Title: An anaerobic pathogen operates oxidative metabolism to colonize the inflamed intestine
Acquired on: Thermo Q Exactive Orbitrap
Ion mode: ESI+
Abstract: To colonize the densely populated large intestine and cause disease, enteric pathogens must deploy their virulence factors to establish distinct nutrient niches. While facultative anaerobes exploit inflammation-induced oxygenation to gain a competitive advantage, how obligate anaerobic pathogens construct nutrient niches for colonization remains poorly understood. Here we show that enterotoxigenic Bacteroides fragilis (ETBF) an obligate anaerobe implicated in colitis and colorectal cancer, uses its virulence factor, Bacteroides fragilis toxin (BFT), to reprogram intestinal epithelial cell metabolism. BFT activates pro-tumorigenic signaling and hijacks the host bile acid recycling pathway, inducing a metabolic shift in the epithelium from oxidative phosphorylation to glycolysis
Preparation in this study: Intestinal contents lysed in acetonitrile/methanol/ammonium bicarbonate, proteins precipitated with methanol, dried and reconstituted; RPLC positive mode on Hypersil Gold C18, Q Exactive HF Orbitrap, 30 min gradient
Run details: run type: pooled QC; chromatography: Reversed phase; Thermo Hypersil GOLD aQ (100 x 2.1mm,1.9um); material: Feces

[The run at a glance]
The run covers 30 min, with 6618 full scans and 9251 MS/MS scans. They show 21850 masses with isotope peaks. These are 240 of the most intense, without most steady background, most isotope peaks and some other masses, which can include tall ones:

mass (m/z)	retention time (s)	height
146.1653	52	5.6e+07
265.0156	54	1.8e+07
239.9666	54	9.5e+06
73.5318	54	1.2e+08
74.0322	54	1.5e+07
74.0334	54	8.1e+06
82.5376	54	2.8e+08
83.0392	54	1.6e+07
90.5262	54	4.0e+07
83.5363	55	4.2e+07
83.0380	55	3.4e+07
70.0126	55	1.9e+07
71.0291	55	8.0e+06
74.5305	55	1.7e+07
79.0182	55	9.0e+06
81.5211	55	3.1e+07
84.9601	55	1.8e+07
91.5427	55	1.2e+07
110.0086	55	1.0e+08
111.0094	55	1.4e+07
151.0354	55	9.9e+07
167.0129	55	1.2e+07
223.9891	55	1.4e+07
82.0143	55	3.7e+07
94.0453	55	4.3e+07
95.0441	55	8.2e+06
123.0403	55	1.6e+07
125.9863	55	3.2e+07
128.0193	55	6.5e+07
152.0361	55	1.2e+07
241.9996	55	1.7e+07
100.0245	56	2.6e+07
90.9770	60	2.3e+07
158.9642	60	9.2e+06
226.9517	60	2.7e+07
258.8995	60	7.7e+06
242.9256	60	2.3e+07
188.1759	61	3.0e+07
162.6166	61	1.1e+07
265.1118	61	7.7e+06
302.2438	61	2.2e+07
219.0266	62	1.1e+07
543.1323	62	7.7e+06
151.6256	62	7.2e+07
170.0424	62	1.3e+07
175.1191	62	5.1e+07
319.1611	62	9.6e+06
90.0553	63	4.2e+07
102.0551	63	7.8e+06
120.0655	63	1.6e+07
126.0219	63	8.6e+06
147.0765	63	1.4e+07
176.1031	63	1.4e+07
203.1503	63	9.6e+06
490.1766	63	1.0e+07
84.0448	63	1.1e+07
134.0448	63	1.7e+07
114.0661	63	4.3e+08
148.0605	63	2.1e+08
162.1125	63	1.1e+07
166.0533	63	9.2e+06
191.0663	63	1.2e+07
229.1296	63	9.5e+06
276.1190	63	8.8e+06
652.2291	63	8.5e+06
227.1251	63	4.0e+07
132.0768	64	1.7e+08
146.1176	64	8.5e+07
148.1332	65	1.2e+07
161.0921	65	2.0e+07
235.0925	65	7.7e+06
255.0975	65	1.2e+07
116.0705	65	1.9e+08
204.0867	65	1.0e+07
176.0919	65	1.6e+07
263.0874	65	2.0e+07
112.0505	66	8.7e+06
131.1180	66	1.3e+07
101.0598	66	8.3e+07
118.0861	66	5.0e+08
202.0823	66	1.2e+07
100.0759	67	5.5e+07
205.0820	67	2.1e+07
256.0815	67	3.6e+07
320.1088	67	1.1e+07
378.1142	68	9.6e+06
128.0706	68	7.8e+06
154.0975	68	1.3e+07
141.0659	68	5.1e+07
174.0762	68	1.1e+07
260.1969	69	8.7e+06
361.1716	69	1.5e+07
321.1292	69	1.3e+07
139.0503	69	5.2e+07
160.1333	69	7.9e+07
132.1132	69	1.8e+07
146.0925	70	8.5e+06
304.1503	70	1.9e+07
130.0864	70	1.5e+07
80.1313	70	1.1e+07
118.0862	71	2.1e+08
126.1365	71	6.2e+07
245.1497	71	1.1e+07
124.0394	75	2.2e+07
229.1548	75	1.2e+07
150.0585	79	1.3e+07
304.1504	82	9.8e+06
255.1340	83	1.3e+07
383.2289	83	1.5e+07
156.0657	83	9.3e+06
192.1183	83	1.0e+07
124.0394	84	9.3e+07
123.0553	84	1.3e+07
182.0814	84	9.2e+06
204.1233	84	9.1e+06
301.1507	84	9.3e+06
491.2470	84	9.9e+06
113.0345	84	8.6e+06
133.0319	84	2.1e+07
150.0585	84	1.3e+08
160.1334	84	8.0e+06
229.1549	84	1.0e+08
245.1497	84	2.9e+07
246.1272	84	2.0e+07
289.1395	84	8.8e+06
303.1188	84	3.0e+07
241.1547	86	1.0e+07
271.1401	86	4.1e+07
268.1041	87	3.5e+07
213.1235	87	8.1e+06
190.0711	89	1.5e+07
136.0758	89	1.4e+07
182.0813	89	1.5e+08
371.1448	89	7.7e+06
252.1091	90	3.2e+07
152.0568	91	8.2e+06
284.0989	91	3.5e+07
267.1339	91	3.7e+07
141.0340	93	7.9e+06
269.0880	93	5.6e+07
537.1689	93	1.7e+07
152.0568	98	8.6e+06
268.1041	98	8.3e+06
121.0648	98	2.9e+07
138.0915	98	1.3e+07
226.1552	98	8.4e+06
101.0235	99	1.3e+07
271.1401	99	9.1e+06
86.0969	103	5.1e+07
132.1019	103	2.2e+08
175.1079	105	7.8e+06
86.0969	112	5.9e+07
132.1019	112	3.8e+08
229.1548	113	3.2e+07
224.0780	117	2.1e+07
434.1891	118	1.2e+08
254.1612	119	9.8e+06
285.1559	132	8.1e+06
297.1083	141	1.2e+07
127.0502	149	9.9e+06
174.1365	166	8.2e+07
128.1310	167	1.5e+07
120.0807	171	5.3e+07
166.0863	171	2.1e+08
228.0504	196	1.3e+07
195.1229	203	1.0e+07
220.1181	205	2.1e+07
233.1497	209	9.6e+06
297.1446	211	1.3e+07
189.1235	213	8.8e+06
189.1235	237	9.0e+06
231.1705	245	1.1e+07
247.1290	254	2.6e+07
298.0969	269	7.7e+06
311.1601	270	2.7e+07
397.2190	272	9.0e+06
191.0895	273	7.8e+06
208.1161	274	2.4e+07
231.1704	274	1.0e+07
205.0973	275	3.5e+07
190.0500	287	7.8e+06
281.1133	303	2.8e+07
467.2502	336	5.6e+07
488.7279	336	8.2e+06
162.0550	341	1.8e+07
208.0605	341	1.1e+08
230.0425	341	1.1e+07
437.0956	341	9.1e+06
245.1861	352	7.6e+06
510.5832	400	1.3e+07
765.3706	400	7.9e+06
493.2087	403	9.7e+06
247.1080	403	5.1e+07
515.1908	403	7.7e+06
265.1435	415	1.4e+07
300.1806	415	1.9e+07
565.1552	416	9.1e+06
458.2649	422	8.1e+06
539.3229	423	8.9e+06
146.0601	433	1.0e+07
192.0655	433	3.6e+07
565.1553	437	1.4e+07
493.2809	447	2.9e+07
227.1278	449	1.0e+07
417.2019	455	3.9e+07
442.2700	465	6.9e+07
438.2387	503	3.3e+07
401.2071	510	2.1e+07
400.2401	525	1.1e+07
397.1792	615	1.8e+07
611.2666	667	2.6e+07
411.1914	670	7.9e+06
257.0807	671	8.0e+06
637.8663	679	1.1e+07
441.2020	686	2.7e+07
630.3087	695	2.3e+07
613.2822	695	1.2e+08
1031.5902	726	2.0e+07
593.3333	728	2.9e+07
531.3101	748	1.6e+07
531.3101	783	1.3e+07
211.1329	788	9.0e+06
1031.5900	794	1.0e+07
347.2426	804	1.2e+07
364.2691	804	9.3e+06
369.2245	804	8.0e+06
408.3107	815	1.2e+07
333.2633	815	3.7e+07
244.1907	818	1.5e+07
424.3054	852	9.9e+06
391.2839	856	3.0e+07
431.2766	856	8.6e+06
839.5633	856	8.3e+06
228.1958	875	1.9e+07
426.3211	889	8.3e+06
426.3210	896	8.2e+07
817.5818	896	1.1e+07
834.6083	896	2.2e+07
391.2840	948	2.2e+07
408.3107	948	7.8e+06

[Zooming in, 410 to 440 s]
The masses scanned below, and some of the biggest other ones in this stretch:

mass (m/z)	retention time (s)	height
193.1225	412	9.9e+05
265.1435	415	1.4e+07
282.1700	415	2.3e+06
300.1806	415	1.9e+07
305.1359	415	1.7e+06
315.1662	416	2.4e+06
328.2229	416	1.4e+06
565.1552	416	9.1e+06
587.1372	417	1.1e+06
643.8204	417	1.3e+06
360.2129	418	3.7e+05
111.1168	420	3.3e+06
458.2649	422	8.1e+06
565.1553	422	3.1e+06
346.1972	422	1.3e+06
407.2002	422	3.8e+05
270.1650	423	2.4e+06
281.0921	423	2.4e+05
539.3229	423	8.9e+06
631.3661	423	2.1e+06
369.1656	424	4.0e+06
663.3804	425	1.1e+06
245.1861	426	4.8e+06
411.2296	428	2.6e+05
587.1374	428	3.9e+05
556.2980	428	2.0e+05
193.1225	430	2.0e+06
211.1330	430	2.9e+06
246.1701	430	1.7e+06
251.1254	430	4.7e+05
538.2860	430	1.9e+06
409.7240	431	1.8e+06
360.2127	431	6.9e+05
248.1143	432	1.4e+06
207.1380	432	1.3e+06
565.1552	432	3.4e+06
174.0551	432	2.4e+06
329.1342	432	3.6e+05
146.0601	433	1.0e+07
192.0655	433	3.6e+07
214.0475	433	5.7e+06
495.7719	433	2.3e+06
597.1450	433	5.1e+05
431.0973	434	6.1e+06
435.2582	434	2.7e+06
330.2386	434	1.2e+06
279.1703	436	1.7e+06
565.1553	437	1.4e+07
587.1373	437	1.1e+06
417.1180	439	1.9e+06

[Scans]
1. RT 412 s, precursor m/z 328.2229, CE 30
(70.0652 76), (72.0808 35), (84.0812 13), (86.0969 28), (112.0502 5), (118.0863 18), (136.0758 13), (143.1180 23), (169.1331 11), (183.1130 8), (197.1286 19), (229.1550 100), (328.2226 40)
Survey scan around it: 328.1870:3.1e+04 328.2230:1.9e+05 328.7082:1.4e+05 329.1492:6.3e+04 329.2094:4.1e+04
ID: Tentatively Diprotin B, CC(C)CC(NC(=O)C1CCCN1C(=O)C(N)C(C)C)C(=O)O or a related isomer (C16H29N3O4, [M+H]+). (p = 0.52) Likely class: Carboxylic acids and derivatives. The spectrum may be mixed.
Ranked candidates for C16H29N3O4 [M+H]+: Diprotin B, CC(C)CC(NC(=O)C1CCCN1C(=O)C(N)C(C)C)C(=O)O (0.30); CCC(C)C(NC(=O)C1CCCN1C(=O)C(N)C(C)C)C(=O)O (0.11); not listed (0.59)
Peaks: 328.2226 = C16H30N3O4+ (precursor); 229.1550 = C11H21N2O3+ (C5H9NO lost); 197.1286 = C10H17N2O2+ (C6H13NO2 lost); 183.1130 = C9H15N2O2+ (C7H15NO2 lost); 169.1331 = C9H17N2O+ (C7H13NO3 lost); 143.1180 = C7H15N2O+ (C9H15NO3 lost); 136.0758 = C8H10NO+ (C8H20N2O3 lost); 118.0863 = C5H12NO2+; 112.0502 = C4H6N3O+; 86.0969 = C5H12N+; 84.0812 = C5H10N+; 72.0808 = C4H10N+; 70.0652 = C4H8N+

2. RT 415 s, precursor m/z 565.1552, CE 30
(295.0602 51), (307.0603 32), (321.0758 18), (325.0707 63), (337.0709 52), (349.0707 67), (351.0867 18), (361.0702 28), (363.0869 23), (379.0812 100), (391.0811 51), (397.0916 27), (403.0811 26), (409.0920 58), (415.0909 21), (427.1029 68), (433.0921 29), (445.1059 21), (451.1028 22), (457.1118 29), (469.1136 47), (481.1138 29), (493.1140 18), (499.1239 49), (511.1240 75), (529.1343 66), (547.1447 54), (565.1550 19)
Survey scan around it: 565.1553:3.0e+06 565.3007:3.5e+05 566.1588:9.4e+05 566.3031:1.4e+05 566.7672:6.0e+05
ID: C26H28O14, seen as [M+H]+. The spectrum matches Isoschaftoside, c1cc(-c2cc(=O)c3c(O)c(C4OCC(O)C(O)C4O)c(O)c(C4OC(CO)C(O)C(O)C4O)c3o2)ccc1O (MSI level 2).
Peaks: 565.1550 = C26H29O14+ (precursor); 547.1447 = C26H27O13+ (H2O lost); 529.1343 = C26H25O12+ (2 H2O lost); 511.1240 = C26H23O11+ (3 H2O lost); 499.1239 = C25H23O11+; 493.1140 = C26H21O10+; 481.1138 = C25H21O10+; 469.1136 = C24H21O10+; 457.1118 = C23H21O10+ (C3H8O4 lost); 451.1028 = C24H19O9+; 433.0921 = C24H17O8+; 427.1029 = C22H19O9+ (C4H10O5 lost); 403.0811 = C23H15O7+; 397.0916 = C21H17O8+ (C5H12O6 lost); 351.0867 = C20H15O6+; 337.0709 = C19H13O6+; 325.0707 = C18H13O6+; 321.0758 = C19H13O5+; 307.0603 = C18H11O5+; 295.0602 = C17H11O5+

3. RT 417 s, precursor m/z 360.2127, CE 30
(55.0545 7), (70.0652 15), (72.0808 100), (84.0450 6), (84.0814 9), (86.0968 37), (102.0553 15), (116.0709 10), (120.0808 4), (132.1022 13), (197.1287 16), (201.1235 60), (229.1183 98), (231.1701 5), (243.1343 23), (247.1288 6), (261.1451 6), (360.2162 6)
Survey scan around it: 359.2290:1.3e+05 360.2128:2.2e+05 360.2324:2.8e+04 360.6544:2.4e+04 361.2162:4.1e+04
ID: Ion C16H30N3O6+, likely [M+H]+ of C16H29N3O6; structure open. (p = 0.97).
Ranked candidates for C16H29N3O6 [M+H]+: Val-Glu-Ile, CCC(C)C(NC(=O)C(CCC(=O)O)NC(=O)C(N)C(C)C)C(=O)O (0.07); Glu-Val-Ile, CCC(C)C(NC(=O)C(NC(=O)C(N)CCC(=O)O)C(C)C)C(=O)O (0.03); not listed (0.90)
Peaks: 360.2162 = C16H30N3O6+ (precursor); 261.1451 = C11H21N2O5+ (C5H9NO lost); 247.1288 = C10H19N2O5+ (C6H11NO lost); 243.1343 = C11H19N2O4+ (C5H11NO2 lost); 231.1701 = C11H23N2O3+ (C5H7NO3 lost); 229.1183 = C10H17N2O4+ (C6H13NO2 lost); 201.1235 = C9H17N2O3+ (C7H13NO3 lost); 197.1287 = C10H17N2O2+ (C6H13NO4 lost); 132.1022 = C6H14NO2+; 120.0808 = C8H10N+; 116.0709 = C5H10NO2+; 102.0553 = C4H8NO2+; 86.0968 = C5H12N+; 84.0814 = C5H10N+; 84.0450 = C4H6NO+; 72.0808 = C4H10N+; 70.0652 = C4H8N+; 55.0545 = C4H7+

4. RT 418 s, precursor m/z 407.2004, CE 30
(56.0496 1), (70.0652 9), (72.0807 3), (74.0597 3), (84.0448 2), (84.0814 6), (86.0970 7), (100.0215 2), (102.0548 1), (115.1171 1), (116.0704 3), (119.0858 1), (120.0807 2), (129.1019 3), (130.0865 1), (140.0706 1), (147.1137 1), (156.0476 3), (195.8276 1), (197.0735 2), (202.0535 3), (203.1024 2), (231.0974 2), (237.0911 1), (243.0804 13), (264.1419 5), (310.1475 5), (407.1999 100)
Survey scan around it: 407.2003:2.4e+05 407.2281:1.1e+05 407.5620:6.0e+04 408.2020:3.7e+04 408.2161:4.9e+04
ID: Fragments with one fitting formula: 140.0706 C7H10NO2+, 130.0865 C6H12NO2+, 129.1019 C6H13N2O+, 120.0807 C8H10N+, 119.0858 C9H11+, 116.0704 C5H10NO2+, 102.0548 C4H8NO2+, 86.0970 C5H12N+, 84.0814 C5H10N+, 84.0448 C4H6NO+, 74.0597 C3H8NO+, 72.0807 C4H10N+, 70.0652 C4H8N+, 56.0496 C3H6N+. Commonly read as 86.0970 (leucine or isoleucine immonium), 84.0814 (lysine or pipecolate immonium), 84.0448 (glutamate or glutamine fragment), though other structures fit. Ranked ion formulas (unconfirmed): C21H31N2O4S+ 0.25.

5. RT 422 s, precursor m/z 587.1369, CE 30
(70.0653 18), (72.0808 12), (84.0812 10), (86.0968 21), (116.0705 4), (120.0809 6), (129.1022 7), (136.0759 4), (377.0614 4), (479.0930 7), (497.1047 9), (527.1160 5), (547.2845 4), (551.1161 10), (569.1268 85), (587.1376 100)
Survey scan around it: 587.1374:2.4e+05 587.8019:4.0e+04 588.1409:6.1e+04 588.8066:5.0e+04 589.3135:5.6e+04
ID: Appears at about the same time as scan 2, and together they fit one molecule, C26H28O14, as [M+H]+ there and [M+Na]+ here. From this scan alone: Losses from the precursor: H2O to 569.1268, 2 H2O to 551.1161. Fragments with one fitting formula: 129.1022 C6H13N2O+, 120.0809 C8H10N+, 86.0968 C5H12N+, 84.0812 C5H10N+, 72.0808 C4H10N+, 70.0653 C4H8N+. Commonly read as 86.0968 (leucine or isoleucine immonium), 70.0653 (proline immonium), though other structures fit.

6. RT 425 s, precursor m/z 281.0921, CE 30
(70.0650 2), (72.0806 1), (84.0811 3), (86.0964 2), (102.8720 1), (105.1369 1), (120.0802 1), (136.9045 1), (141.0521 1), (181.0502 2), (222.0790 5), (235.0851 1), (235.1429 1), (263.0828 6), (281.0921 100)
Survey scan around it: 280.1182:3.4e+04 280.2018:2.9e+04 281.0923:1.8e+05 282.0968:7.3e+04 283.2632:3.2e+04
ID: Best ion formula, uncertain: C16H13N2O3+.

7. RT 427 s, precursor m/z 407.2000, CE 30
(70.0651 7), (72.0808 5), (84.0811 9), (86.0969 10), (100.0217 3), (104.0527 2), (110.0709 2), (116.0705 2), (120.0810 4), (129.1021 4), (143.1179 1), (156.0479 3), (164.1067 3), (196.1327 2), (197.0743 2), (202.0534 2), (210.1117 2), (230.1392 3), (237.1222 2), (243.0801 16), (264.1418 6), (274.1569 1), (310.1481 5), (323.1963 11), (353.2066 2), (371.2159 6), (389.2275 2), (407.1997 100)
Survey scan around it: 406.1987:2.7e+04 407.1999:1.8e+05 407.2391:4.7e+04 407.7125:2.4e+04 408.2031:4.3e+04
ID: Ranked ion formulas (unconfirmed): C21H31N2O4S+ 0.63. If right, neutral C21H30N2O4S, [M+H]+. If C21H31N2O4S+: fragment formulas: 323.1963 C17H27N2O4+, 310.1481 C16H24NO3S+, 264.1418 C15H22NOS+, 243.0801 C10H15N2O3S+, 230.1392 C11H20NO4+, 210.1117 C11H16NO3+, 202.0534 C8H12NO3S+, 197.0743 C9H13N2OS+, 196.1327 C11H18NO2+, 164.1067 C10H14NO+, 156.0479 C7H10NOS+, 143.1179 C7H15N2O+, 129.1021 C6H13N2O+, 120.0810 C8H10N+, 116.0705 C5H10NO2+, 104.0527 C4H10NS+, 100.0217 C4H6NS+, 86.0969 C5H12N+, 84.0811 C5H10N+, 72.0808 C4H10N+, 70.0651 C4H8N+.

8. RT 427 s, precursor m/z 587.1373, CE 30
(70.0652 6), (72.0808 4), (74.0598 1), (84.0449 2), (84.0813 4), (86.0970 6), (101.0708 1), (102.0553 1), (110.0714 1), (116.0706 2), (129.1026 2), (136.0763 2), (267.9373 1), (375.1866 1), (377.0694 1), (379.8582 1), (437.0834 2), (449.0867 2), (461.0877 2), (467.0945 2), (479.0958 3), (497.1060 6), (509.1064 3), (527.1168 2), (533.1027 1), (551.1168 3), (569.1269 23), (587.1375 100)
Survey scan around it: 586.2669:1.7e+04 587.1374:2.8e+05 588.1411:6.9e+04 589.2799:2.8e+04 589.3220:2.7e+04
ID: Losses from the precursor: H2O to 569.1269, 2 H2O to 551.1168. Fragments with one fitting formula: 136.0763 C8H10NO+, 129.1026 C6H13N2O+, 116.0706 C5H10NO2+, 110.0714 C5H8N3+, 86.0970 C5H12N+, 84.0813 C5H10N+, 84.0449 C4H6NO+, 72.0808 C4H10N+, 70.0652 C4H8N+. Commonly read as 86.0970 (leucine or isoleucine immonium), 84.0813 (lysine or pipecolate immonium), 70.0652 (proline immonium), though other structures fit.

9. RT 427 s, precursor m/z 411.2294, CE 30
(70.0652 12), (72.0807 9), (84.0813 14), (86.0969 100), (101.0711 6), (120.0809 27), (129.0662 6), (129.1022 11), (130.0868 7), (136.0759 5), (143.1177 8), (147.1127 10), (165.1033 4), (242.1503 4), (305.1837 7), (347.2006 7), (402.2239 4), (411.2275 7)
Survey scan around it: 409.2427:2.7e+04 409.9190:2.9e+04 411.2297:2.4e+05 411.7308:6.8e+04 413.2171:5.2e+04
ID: Fragments with one fitting formula: 147.1127 C6H15N2O2+, 143.1177 C7H15N2O+, 130.0868 C6H12NO2+, 129.1022 C6H13N2O+, 129.0662 C5H9N2O2+, 120.0809 C8H10N+, 101.0711 C4H9N2O+, 86.0969 C5H12N+, 84.0813 C5H10N+, 72.0807 C4H10N+, 70.0652 C4H8N+. Commonly read as 120.0809 (phenylalanine immonium), 86.0969 (leucine or isoleucine immonium), though other structures fit.

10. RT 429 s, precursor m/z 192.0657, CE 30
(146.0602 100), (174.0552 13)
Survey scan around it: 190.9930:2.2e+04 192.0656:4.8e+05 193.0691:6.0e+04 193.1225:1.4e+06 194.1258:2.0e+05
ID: Tentatively (2-oxo-2,3-dihydro-1H-indol-3-yl)acetic acid, O=C(O)CC1C(O)=Nc2ccccc21 (C10H9NO3, [M+H]+). (p = 0.52).
Ranked candidates for C10H9NO3 [M+H]+: (2-oxo-2,3-dihydro-1H-indol-3-yl)acetic acid, O=C(O)CC1C(O)=Nc2ccccc21 (0.52); 5-hydroxyindole-3-acetic acid, O=C(O)Cc1c[nH]c2ccc(O)cc12 (0.03); not listed (0.45)
Peaks: 174.0552 = C10H8NO2+ (H2O lost); 146.0602 = C9H8NO+ (CH2O2 lost)

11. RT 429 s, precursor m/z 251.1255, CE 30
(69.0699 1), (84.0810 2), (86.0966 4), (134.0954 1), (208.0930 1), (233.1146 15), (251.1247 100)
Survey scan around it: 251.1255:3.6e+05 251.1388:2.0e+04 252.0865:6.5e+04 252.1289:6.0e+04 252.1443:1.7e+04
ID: Losses from the precursor: H2O to 233.1146. Fragments with one fitting formula: 86.0966 C5H12N+, 84.0810 C5H10N+, 69.0699 C5H9+. Commonly read as 86.0966 (leucine or isoleucine immonium), 84.0810 (lysine or pipecolate immonium), though other structures fit.

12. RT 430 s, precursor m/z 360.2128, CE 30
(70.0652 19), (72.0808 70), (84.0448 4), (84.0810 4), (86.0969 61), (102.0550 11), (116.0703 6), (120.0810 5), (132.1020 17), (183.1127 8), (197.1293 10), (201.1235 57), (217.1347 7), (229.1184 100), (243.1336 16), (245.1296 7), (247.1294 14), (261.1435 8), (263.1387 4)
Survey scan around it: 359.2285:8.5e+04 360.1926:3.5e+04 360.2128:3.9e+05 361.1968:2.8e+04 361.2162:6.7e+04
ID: Ion C16H30N3O6+, likely [M+H]+ of C16H29N3O6; structure open. (p = 0.95).
Ranked candidates for C16H29N3O6 [M+H]+: Val-Glu-Ile, CCC(C)C(NC(=O)C(CCC(=O)O)NC(=O)C(N)C(C)C)C(=O)O (0.07); Glu-Val-Ile, CCC(C)C(NC(=O)C(NC(=O)C(N)CCC(=O)O)C(C)C)C(=O)O (0.03); not listed (0.90)
Peaks: 263.1387 = C14H19N2O3+; 247.1294 = C10H19N2O5+ (C6H11NO lost); 245.1296 = C14H17N2O2+; 243.1336 = C11H19N2O4+ (C5H11NO2 lost); 229.1184 = C10H17N2O4+ (C6H13NO2 lost); 217.1347 = C13H17N2O+; 201.1235 = C9H17N2O3+ (C7H13NO3 lost); 197.1293 = C10H17N2O2+ (C6H13NO4 lost); 183.1127 = C9H15N2O2+ (C7H15NO4 lost); 132.1020 = C6H14NO2+; 120.0810 = C8H10N+; 116.0703 = C5H10NO2+; 102.0550 = C4H8NO2+; 86.0969 = C5H12N+; 84.0810 = C5H10N+; 84.0448 = C4H6NO+; 72.0808 = C4H10N+; 70.0652 = C4H8N+

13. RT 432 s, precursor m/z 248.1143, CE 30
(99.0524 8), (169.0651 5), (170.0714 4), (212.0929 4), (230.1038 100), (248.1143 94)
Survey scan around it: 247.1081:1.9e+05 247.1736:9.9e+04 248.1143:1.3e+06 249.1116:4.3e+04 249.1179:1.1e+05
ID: Best ion formula, uncertain: C11H14N5O2+. (p = 0.68).
Peaks: 248.1143 = C11H14N5O2+ (precursor); 230.1038 = C11H12N5O+ (H2O lost); 212.0929 = C11H10N5+ (2 H2O lost); 170.0714 = C10H8N3+ (CH6N2O2 lost)

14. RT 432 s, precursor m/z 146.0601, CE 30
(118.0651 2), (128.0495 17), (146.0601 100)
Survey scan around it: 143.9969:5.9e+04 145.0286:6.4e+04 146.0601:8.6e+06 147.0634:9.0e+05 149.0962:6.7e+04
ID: Appears at about the same time as scan 10, which has this ion among its fragments, so it may be a piece broken off in the ion source. Going by this scan only: Ion formula C9H8NO+; adduct and structure open. (p = 1.00).
Peaks: 146.0601 = C9H8NO+ (precursor); 128.0495 = C9H6N+ (H2O lost); 118.0651 = C8H8N+ (CO lost)

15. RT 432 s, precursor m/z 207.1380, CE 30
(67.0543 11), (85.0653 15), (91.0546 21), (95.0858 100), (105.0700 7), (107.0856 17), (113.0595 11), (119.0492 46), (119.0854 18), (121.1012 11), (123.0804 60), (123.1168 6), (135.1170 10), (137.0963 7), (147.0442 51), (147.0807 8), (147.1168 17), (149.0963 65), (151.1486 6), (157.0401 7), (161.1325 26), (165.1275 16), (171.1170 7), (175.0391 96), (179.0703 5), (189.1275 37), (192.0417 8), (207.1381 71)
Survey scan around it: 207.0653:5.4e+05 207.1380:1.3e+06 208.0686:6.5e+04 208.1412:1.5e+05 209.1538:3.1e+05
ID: Ion formula C13H19O2+; adduct and structure open. (p = 1.00).
Ranked candidates for C13H18O2 [M+H]+: 4-Oxo-b-ionone, CC(=O)C=CC1=C(C)C(=O)CCC1(C)C (0.07); 3,5,5-trimethyl-4-[(E)-3-oxobut-1-enyl]cyclohex-2-en-1-one, CC(=O)C=CC1C(C)=CC(=O)CC1(C)C (0.05); not listed (0.88)
Peaks: 207.1381 = C13H19O2+ (precursor); 189.1275 = C13H17O+ (H2O lost); 171.1170 = C13H15+ (2 H2O lost); 165.1275 = C11H17O+ (C2H2O lost); 161.1325 = C12H17+ (CH2O2 lost); 151.1486 = C11H19+ (C2O2 lost); 149.0963 = C10H13O+ (C3H6O lost); 147.1168 = C11H15+ (C2H4O2 lost); 147.0807 = C10H11O+ (C3H8O lost); 137.0963 = C9H13O+ (C4H6O lost); 135.1170 = C10H15+ (C3H4O2 lost); 123.1168 = C9H15+ (C4H4O2 lost); 123.0804 = C8H11O+ (C5H8O lost); 121.1012 = C9H13+ (C4H6O2 lost); 119.0854 = C9H11+ (C4H8O2 lost); 119.0492 = C8H7O+ (C5H12O lost); 113.0595 = C6H9O2+ (C7H10 lost); 107.0856 = C8H11+ (C5H8O2 lost); 105.0700 = C8H9+ (C5H10O2 lost); 95.0858 = C7H11+ (C6H8O2 lost); 91.0546 = C7H7+ (C6H12O2 lost); 85.0653 = C5H9O+ (C8H10O lost); 67.0543 = C5H7+ (C8H12O2 lost)

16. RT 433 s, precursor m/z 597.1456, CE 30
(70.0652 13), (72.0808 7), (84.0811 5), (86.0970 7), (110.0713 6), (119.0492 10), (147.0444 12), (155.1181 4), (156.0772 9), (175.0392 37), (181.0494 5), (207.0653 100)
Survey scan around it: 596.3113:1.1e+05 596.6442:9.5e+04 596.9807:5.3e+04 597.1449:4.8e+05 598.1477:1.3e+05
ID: Fragments with one fitting formula: 156.0772 C6H10N3O2+, 110.0713 C5H8N3+, 86.0970 C5H12N+, 84.0811 C5H10N+, 72.0808 C4H10N+, 70.0652 C4H8N+.

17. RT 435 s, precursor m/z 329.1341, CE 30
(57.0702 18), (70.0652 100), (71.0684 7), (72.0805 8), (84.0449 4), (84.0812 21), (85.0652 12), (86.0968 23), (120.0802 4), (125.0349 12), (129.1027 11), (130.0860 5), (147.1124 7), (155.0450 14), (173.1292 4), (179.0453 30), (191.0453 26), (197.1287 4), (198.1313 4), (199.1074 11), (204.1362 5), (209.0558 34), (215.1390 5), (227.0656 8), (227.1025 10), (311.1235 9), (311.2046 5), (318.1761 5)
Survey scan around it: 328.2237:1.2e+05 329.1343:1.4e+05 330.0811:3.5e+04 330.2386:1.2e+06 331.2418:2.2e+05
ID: Ion C14H21N2O7+, likely [M+H]+ of C14H20N2O7; structure open. (p = 0.91).
Peaks: 311.1235 = C14H19N2O6+ (H2O lost); 227.1025 = C10H15N2O4+ (C4H6O3 lost); 227.0656 = C9H11N2O5+ (C5H10O2 lost); 215.1390 = C10H19N2O3+ (C4H2O4 lost); 209.0558 = C9H9N2O4+ (C5H12O3 lost); 199.1074 = C9H15N2O3+ (C5H6O4 lost); 197.1287 = C10H17N2O2+ (C4H4O5 lost); 179.0453 = C8H7N2O3+ (C6H14O4 lost); 173.1292 = C8H17N2O2+ (C6H4O5 lost); 155.0450 = C6H7N2O3+ (C8H14O4 lost); 147.1124 = C6H15N2O2+ (C8H6O5 lost); 130.0860 = C6H12NO2+ (C8H9NO5 lost); 129.1027 = C6H13N2O+; 125.0349 = C5H5N2O2+; 120.0802 = C8H10N+; 86.0968 = C5H12N+; 85.0652 = C5H9O+; 84.0812 = C5H10N+; 84.0449 = C4H6NO+; 72.0805 = C4H10N+; 70.0652 = C4H8N+; 57.0702 = C4H9+

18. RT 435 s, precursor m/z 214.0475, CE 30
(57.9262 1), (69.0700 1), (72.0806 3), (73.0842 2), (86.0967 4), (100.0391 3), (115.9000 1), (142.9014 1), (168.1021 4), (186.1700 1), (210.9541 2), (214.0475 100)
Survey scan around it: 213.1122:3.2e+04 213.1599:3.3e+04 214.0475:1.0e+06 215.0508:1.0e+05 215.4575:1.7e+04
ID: Elutes with scan 10, and the two masses fit one molecule, C10H9NO3, as [M+H]+ there and [M+Na]+ here. The ion is then C10H9NNaO3+.

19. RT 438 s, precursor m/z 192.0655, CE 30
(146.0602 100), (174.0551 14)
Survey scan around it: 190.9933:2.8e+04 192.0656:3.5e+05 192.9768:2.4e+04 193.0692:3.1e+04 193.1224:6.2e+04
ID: Likely (2-oxo-2,3-dihydro-1H-indol-3-yl)acetic acid, O=C(O)CC1C(O)=Nc2ccccc21 (C10H9NO3, [M+H]+). (p = 0.78). Likely class: Indoles and derivatives.
Ranked candidates for C10H9NO3 [M+H]+: (2-oxo-2,3-dihydro-1H-indol-3-yl)acetic acid, O=C(O)CC1C(O)=Nc2ccccc21 (0.78); 4-hydroxy-1,2-dihydroquinoline-2-carboxylic acid, O=C(O)C1C=C(O)c2ccccc2N1 (0.03); not listed (0.19)
Peaks: 174.0551 = C10H8NO2+ (H2O lost); 146.0602 = C9H8NO+ (CH2O2 lost)

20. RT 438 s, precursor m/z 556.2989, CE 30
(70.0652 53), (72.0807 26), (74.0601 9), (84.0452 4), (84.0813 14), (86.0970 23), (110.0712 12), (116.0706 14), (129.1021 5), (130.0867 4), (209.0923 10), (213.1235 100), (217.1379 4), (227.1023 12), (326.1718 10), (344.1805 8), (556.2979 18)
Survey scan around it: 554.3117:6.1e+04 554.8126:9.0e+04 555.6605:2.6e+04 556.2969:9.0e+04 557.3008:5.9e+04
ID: Fragments with one fitting formula: 129.1021 C6H13N2O+, 116.0706 C5H10NO2+, 110.0712 C5H8N3+, 86.0970 C5H12N+, 84.0813 C5H10N+, 74.0601 C3H8NO+, 72.0807 C4H10N+, 70.0652 C4H8N+. Commonly read as 86.0970 (leucine or isoleucine immonium), 70.0652 (proline immonium), though other structures fit.

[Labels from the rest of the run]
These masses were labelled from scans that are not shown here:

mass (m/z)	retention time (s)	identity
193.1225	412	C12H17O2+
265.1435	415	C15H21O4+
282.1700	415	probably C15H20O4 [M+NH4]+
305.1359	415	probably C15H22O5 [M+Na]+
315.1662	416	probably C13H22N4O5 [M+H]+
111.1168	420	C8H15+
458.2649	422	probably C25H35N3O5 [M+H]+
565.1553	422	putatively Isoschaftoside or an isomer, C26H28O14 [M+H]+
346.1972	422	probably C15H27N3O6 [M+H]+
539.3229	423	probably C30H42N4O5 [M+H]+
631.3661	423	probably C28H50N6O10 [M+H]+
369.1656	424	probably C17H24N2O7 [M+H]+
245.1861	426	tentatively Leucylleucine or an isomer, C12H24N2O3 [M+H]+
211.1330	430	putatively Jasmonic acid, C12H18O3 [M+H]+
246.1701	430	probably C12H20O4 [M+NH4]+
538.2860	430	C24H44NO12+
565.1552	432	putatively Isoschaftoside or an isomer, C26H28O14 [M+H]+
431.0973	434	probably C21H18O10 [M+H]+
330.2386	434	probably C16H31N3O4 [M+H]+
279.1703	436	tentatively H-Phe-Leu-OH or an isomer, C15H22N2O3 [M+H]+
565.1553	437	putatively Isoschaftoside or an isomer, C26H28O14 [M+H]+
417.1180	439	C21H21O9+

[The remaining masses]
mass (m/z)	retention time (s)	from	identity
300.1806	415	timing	probably [M+NH4]+ of the molecule that gives 305.1359 (C15H22O5)
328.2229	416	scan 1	tentatively Diprotin B or an isomer, C16H29N3O4 [M+H]+ (the spectrum may be mixed)
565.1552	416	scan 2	putatively Isoschaftoside, C26H28O14 [M+H]+
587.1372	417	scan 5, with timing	probably [M+Na]+ of the molecule that gives 565.1552 (putatively Isoschaftoside)
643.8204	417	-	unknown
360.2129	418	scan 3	probably C16H29N3O6 [M+H]+
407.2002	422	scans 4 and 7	unknown
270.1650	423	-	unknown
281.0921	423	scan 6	tentatively C16H13N2O3+
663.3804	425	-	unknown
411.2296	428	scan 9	unknown
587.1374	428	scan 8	unknown
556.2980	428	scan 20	unknown
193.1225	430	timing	probably [M+H-H2O]+ of the molecule that gives 211.1330 (putatively Jasmonic acid)
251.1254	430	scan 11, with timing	probably [M+Na]+ of the molecule that gives 246.1701 (C12H20O4)
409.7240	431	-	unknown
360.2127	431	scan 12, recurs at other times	probably C16H29N3O6 [M+H]+ (perhaps background, or a peak's tail)
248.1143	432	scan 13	tentatively C11H14N5O2+
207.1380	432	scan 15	C13H19O2+
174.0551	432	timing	probably [M+H-H2O]+ of the molecule that gives 192.0655 (likely (2-oxo-2,3-dihydro-1H-indol-3-yl)acetic acid)
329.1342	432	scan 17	probably C14H20N2O7 [M+H]+
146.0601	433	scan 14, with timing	C9H8NO+, probably an in-source fragment of the molecule that gives 192.0655 (likely (2-oxo-2,3-dihydro-1H-indol-3-yl)acetic acid)
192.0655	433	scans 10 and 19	likely (2-oxo-2,3-dihydro-1H-indol-3-yl)acetic acid, C10H9NO3 [M+H]+
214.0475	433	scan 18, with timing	probably [M+Na]+ of the molecule that gives 192.0655 (likely (2-oxo-2,3-dihydro-1H-indol-3-yl)acetic acid)
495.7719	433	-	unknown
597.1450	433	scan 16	unknown
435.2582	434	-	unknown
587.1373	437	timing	probably [M+Na]+ of the molecule that gives 565.1553 (putatively Isoschaftoside or an isomer)

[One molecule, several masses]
- At 415 s, 2 masses probably come from one molecule, C15H22O5: 305.1359 [M+Na]+ and 300.1806 [M+NH4]+.
- At 416 s, 2 masses probably come from one molecule, putatively Isoschaftoside (C26H28O14): 565.1552 [M+H]+ and 587.1372 [M+Na]+.
- At 430 s, 2 masses probably come from one molecule, putatively Jasmonic acid (C12H18O3): 211.1330 [M+H]+ and 193.1225 [M+H-H2O]+.
- At 430 s, 2 masses probably come from one molecule, C12H20O4: 246.1701 [M+NH4]+ and 251.1254 [M+Na]+.
- At 433 s, 4 masses probably come from one molecule, likely (2-oxo-2,3-dihydro-1H-indol-3-yl)acetic acid (C10H9NO3): 192.0655 [M+H]+, 214.0475 [M+Na]+, 174.0551 [M+H-H2O]+ and 146.0601 fragment.
- At 437 s, 2 masses probably come from one molecule, putatively Isoschaftoside or an isomer (C26H28O14): 565.1553 [M+H]+ and 587.1373 [M+Na]+.